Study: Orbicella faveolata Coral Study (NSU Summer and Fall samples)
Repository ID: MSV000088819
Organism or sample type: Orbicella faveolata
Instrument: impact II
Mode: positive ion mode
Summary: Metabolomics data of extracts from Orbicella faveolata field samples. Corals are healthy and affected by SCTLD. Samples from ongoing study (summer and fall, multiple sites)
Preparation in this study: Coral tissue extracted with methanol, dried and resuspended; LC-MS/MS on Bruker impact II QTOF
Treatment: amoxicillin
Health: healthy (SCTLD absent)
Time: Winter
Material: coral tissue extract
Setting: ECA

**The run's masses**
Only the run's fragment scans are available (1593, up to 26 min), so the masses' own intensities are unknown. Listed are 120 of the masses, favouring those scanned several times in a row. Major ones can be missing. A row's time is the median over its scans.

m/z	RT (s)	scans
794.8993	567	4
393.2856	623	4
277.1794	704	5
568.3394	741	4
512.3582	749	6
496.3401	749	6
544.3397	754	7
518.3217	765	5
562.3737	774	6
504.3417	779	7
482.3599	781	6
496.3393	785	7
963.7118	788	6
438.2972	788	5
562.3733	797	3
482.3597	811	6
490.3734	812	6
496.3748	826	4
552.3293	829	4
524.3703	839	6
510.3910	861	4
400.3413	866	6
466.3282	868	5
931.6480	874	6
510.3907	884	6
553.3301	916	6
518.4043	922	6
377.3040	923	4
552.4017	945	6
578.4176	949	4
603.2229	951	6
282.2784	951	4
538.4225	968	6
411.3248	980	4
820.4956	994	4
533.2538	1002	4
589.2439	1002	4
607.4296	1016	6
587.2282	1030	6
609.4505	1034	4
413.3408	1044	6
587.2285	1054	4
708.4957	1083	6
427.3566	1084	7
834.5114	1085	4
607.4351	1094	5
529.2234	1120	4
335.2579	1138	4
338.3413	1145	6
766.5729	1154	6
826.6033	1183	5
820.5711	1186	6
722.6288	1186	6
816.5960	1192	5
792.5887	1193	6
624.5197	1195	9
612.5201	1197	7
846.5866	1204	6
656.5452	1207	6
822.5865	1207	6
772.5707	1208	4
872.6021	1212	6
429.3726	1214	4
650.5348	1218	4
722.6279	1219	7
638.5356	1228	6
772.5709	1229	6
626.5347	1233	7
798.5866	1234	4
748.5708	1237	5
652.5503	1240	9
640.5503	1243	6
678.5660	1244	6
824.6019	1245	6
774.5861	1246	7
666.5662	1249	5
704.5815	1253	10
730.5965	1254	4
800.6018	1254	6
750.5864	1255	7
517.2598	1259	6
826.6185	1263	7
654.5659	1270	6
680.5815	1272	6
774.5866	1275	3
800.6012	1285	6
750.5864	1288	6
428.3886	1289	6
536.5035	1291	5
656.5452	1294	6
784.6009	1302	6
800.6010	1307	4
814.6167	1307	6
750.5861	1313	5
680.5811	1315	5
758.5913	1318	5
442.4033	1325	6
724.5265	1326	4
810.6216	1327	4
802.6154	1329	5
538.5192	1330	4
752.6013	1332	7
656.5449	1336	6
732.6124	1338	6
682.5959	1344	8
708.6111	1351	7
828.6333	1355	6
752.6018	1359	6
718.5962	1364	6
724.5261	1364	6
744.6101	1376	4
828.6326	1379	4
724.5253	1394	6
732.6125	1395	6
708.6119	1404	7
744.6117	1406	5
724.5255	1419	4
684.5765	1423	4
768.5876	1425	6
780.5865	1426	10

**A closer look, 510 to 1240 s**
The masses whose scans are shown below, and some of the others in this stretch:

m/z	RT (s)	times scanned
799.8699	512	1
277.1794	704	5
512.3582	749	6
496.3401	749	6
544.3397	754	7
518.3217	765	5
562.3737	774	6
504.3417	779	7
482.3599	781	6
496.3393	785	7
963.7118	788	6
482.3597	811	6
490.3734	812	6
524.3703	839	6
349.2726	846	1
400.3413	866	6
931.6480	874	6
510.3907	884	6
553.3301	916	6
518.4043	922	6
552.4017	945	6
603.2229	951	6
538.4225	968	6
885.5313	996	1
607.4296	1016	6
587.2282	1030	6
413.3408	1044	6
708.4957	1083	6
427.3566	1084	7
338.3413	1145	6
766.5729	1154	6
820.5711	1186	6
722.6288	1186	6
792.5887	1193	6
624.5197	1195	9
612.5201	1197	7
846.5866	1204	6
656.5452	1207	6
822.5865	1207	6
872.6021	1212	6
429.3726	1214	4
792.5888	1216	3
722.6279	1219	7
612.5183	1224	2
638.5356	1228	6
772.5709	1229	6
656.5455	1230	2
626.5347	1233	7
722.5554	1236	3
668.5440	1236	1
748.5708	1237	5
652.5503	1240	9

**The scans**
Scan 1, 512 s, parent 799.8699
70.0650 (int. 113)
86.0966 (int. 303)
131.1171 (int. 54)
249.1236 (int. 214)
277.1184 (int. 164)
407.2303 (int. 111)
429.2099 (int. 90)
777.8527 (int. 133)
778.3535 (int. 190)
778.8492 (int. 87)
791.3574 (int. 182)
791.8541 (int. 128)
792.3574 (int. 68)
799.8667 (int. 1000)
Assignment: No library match. Formula: undetermined. Small ions: 86.0966 C5H12N+, 70.0650 C4H8N+. Possible markers: 86.0966 (leucine or isoleucine immonium), 70.0650 (proline immonium).

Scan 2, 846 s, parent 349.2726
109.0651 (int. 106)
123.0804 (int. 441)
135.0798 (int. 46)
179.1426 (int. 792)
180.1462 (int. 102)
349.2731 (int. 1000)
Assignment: [M+H]+ of C22H36O3; a weak lead is 12,15-Epoxy-13,14-dimethyleicosa-10,12,14-trienoic acid, CCCCCc1oc(C=CCCCCCCCCC(=O)O)c(C)c1C or something close to it. Estimated probability 0.50.
Peaks:
- 349.2731: C22H37O3+ precursor
- 179.1426: C12H19O+ (loss of C10H18O2)
- 135.0798: C9H11O+
- 123.0804: C8H11O+
- 109.0651: C7H9O+

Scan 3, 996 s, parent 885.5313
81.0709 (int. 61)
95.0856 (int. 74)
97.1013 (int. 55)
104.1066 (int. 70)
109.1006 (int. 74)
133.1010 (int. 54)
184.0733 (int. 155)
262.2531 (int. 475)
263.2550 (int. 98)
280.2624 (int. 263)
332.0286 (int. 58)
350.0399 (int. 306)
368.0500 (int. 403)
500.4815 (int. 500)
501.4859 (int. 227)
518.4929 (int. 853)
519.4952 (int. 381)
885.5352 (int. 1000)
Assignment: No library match. Formula: undetermined. Small ions: 133.1010 C10H13+, 109.1006 C8H13+, 104.1066 C5H14NO+, 97.1013 C7H13+, 95.0856 C7H11+.

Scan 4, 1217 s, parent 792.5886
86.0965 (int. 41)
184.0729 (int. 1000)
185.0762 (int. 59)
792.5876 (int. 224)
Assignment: [M+H]+ of PC O-38:6, C46H82NO7P (rule-based lipid annotation).
Peaks:
- 792.5876: C46H83NO7P+ precursor
- 86.0965: C5H12N+

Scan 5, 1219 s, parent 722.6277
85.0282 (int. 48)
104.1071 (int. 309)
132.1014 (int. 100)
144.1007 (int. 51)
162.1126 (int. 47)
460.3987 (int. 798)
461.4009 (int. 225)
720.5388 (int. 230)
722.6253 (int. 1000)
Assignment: Formula only (level 4): ion C44H84NO6+; adduct uncertain.
Peaks:
- 722.6253: C44H84NO6+ precursor
- 460.3987: C26H54NO5+
- 162.1126: C7H16NO3+
- 85.0282: C4H5O2+

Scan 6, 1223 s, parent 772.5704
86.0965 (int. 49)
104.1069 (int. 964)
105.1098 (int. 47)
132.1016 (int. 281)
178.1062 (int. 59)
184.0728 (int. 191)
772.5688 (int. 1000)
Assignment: Ion formula probably C46H78NO8+.
Peaks:
- 772.5688: C46H78NO8+ precursor
- 132.1016: C6H14NO2+
- 104.1069: C5H14NO+
- 86.0965: C5H12N+

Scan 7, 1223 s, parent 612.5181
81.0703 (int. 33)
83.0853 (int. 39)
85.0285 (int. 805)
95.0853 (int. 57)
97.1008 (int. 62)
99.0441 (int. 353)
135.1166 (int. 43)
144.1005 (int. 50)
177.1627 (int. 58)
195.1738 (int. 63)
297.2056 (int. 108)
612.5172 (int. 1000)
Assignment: Precursor ion composition C36H70NO6+; no structure assigned.
Peaks:
- 612.5172: C36H70NO6+ precursor
- 297.2056: C17H29O4+
- 195.1738: C13H23O+
- 135.1166: C10H15+
- 99.0441: C5H7O2+
- 97.1008: C7H13+
- 95.0853: C7H11+
- 85.0285: C4H5O2+
- 83.0853: C6H11+
- 81.0703: C6H9+

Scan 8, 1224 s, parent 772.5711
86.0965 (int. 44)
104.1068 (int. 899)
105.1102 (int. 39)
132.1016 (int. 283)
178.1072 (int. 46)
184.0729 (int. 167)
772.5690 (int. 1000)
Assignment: Ion formula probably C46H78NO8+.
Peaks:
- 772.5690: C46H78NO8+ precursor
- 178.1072: C7H16NO4+
- 132.1016: C6H14NO2+
- 104.1068: C5H14NO+
- 86.0965: C5H12N+

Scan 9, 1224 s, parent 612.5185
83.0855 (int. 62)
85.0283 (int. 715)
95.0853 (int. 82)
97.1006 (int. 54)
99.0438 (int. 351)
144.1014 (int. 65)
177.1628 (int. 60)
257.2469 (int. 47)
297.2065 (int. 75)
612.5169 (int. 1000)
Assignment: The ion is best explained as C36H70NO6+.
Peaks:
- 612.5169: C36H70NO6+ precursor
- 297.2065: C17H29O4+
- 257.2469: C16H33O2+
- 177.1628: C13H21+
- 99.0438: C5H7O2+
- 97.1006: C7H13+
- 95.0853: C7H11+
- 85.0283: C4H5O2+
- 83.0855: C6H11+

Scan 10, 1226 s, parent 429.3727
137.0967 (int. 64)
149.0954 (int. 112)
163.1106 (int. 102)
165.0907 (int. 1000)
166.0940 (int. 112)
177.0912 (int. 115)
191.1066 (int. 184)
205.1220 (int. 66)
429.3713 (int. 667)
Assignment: The ion is C29H49O2+. Estimated probability 0.99. Class: Prenol lipids.
Peaks:
- 429.3713: C29H49O2+ precursor
- 205.1220: C13H17O2+
- 191.1066: C12H15O2+
- 177.0912: C11H13O2+
- 165.0907: C10H13O2+
- 149.0954: C10H13O+
- 137.0967: C9H13O+

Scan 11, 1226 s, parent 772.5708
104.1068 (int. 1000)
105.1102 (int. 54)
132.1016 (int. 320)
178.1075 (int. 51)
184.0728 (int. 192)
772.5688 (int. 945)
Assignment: Ion formula probably C46H78NO8+.
Peaks:
- 772.5688: C46H78NO8+ precursor
- 178.1075: C7H16NO4+
- 132.1016: C6H14NO2+
- 104.1068: C5H14NO+

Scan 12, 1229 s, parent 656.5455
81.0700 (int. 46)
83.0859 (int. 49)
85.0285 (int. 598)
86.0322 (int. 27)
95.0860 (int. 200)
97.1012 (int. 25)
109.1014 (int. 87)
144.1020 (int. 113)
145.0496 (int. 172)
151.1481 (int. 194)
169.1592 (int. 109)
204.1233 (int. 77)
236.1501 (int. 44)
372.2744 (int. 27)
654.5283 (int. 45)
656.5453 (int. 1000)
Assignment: DGTS or DGTA betaine lipid; DGTS 28:0; C38H73NO7; [M+H]+.
Peaks:
- 656.5453: C38H74NO7+ precursor
- 372.2744: C20H38NO5+
- 236.1501: C10H22NO5+
- 204.1233: C9H18NO4+
- 169.1592: C11H21O+
- 151.1481: C11H19+
- 145.0496: C6H9O4+
- 144.1020: C7H14NO2+
- 109.1014: C8H13+
- 97.1012: C7H13+
- 95.0860: C7H11+
- 85.0285: C4H5O2+
- 83.0859: C6H11+
- 81.0700: C6H9+

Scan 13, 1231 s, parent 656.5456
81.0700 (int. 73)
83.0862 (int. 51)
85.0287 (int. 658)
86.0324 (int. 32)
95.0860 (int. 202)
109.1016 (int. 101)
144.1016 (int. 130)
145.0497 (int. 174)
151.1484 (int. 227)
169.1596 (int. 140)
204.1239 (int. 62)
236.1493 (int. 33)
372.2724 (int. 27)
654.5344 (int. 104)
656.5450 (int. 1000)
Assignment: Fragments are those of a DGTS or DGTA betaine lipid. Mass fits DGTS 28:0, C38H73NO7, as [M+H]+.
Peaks:
- 656.5450: C38H74NO7+ precursor
- 236.1493: C10H22NO5+
- 204.1239: C9H18NO4+
- 169.1596: C11H21O+
- 151.1484: C11H19+
- 145.0497: C6H9O4+
- 144.1016: C7H14NO2+
- 109.1016: C8H13+
- 95.0860: C7H11+
- 85.0287: C4H5O2+
- 83.0862: C6H11+
- 81.0700: C6H9+

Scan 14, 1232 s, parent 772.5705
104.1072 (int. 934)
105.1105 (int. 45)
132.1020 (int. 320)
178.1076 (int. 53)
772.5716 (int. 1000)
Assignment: Ion formula probably C46H78NO8+.
Peaks:
- 772.5716: C46H78NO8+ precursor
- 178.1076: C7H16NO4+
- 132.1020: C6H14NO2+
- 104.1072: C5H14NO+

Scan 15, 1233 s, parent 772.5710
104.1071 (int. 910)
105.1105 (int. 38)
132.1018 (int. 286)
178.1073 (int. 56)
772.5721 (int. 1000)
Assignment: C46H77NO8, seen as [M+H]+: DGCC 36:6. Compound class: DGCC betaine lipid.
Peaks:
- 772.5721: C46H78NO8+ precursor
- 178.1073: C7H16NO4+
- 132.1018: C6H14NO2+
- 104.1071: C5H14NO+

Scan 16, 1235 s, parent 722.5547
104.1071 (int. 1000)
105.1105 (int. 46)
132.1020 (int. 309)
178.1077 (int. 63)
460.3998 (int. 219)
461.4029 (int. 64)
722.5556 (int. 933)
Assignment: Ion C42H76NO8+, likely [M+H]+ of C42H75NO8; structure open. Estimated probability 0.96. Class: Glycerolipids.
Peaks:
- 722.5556: C42H76NO8+ precursor
- 460.3998: C26H54NO5+
- 178.1077: C7H16NO4+
- 132.1020: C6H14NO2+
- 104.1071: C5H14NO+

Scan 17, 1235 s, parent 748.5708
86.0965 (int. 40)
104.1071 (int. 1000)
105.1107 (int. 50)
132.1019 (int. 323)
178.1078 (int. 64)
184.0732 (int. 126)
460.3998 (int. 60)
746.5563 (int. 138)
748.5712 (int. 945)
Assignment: Ion formula probably C44H78NO8+.
Peaks:
- 748.5712: C44H78NO8+ precursor
- 460.3998: C26H54NO5+
- 178.1078: C7H16NO4+
- 132.1019: C6H14NO2+
- 104.1071: C5H14NO+
- 86.0965: C5H12N+

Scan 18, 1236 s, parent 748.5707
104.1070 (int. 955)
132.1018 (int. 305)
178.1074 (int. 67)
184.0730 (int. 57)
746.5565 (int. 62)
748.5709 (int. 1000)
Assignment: Ion formula probably C44H78NO8+.
Peaks:
- 748.5709: C44H78NO8+ precursor
- 178.1074: C7H16NO4+
- 132.1018: C6H14NO2+
- 104.1070: C5H14NO+

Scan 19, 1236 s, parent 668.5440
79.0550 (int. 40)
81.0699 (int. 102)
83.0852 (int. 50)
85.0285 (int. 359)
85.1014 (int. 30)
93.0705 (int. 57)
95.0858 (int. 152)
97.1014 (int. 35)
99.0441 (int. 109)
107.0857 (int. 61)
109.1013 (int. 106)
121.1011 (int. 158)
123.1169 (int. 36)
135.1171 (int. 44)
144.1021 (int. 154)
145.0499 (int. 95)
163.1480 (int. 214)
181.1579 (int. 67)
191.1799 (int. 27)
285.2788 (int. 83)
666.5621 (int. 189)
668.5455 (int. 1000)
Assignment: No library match. Formula: undetermined. Small ions: 163.1480 C12H19+, 144.1021 C7H14NO2+, 135.1171 C10H15+, 123.1169 C9H15+, 121.1011 C9H13+, 109.1013 C8H13+, 107.0857 C8H11+, 99.0441 C5H7O2+, 97.1014 C7H13+, 95.0858 C7H11+, 93.0705 C7H9+, 85.1014 C6H13+, 85.0285 C4H5O2+, 83.0852 C6H11+, 81.0699 C6H9+, 79.0550 C6H7+.

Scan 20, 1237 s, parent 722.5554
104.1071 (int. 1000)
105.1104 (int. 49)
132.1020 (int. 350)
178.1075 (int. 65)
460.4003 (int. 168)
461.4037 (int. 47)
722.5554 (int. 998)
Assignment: Ion C42H76NO8+, likely [M+H]+ of C42H75NO8; structure open. Estimated probability 0.97. Class: Glycerolipids.
Peaks:
- 722.5554: C42H76NO8+ precursor
- 460.4003: C26H54NO5+
- 178.1075: C7H16NO4+
- 132.1020: C6H14NO2+
- 104.1071: C5H14NO+

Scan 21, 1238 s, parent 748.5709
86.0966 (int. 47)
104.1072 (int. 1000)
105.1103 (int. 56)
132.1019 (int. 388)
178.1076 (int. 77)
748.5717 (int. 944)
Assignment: Ion formula probably C44H78NO8+.
Peaks:
- 748.5717: C44H78NO8+ precursor
- 178.1076: C7H16NO4+
- 132.1019: C6H14NO2+
- 104.1072: C5H14NO+
- 86.0966: C5H12N+

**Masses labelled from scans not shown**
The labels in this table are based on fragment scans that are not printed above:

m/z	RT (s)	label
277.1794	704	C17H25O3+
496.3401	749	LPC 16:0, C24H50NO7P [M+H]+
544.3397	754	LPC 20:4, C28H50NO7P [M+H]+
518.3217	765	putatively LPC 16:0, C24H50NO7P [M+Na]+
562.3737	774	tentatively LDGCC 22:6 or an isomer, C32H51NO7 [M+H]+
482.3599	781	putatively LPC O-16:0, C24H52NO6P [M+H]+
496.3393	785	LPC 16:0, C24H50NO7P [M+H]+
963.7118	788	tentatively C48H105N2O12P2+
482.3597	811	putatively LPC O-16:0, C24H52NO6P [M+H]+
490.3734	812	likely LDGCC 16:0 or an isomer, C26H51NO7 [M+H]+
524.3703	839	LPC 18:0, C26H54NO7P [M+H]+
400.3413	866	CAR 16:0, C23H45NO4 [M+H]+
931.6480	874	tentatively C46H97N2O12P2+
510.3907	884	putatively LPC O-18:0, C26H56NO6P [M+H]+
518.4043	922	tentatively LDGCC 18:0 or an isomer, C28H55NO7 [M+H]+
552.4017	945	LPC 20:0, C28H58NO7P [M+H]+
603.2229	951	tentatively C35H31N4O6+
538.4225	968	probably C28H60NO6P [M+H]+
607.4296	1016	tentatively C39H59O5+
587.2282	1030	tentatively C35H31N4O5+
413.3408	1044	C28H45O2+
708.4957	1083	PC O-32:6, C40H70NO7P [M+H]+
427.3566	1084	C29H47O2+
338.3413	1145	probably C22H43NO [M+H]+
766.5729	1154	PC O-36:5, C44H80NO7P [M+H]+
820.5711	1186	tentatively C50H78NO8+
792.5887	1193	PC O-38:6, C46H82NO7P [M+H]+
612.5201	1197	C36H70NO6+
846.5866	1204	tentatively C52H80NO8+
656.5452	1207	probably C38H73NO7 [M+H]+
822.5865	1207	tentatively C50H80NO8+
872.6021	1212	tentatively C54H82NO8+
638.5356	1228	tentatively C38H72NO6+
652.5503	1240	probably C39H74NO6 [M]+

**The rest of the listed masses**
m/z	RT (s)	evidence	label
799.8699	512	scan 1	no label
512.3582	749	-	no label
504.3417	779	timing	probably [M+Na]+ of the molecule that gives 482.3599 (putatively LPC O-16:0)
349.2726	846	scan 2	tentatively 12,15-Epoxy-13,14-dimethyleicosa-10,12,14-trienoic acid or an isomer, C22H36O3 [M+H]+
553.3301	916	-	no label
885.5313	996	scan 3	no label
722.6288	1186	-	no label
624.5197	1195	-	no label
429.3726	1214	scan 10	C29H49O2+
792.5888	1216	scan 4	PC O-38:6, C46H82NO7P [M+H]+
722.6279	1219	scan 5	C44H84NO6+
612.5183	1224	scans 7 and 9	C36H70NO6+
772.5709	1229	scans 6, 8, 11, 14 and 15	putatively DGCC 36:6, C46H77NO8 [M+H]+
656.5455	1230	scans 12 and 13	DGTS 28:0, C38H73NO7 [M+H]+
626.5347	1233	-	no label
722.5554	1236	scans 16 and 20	probably C42H75NO8 [M+H]+
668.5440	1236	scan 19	no label
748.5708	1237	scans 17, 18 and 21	tentatively C44H78NO8+

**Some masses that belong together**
- At 781 s, 2 masses probably come from one molecule, putatively LPC O-16:0 (C24H52NO6P): 482.3599 [M+H]+ and 504.3417 [M+Na]+.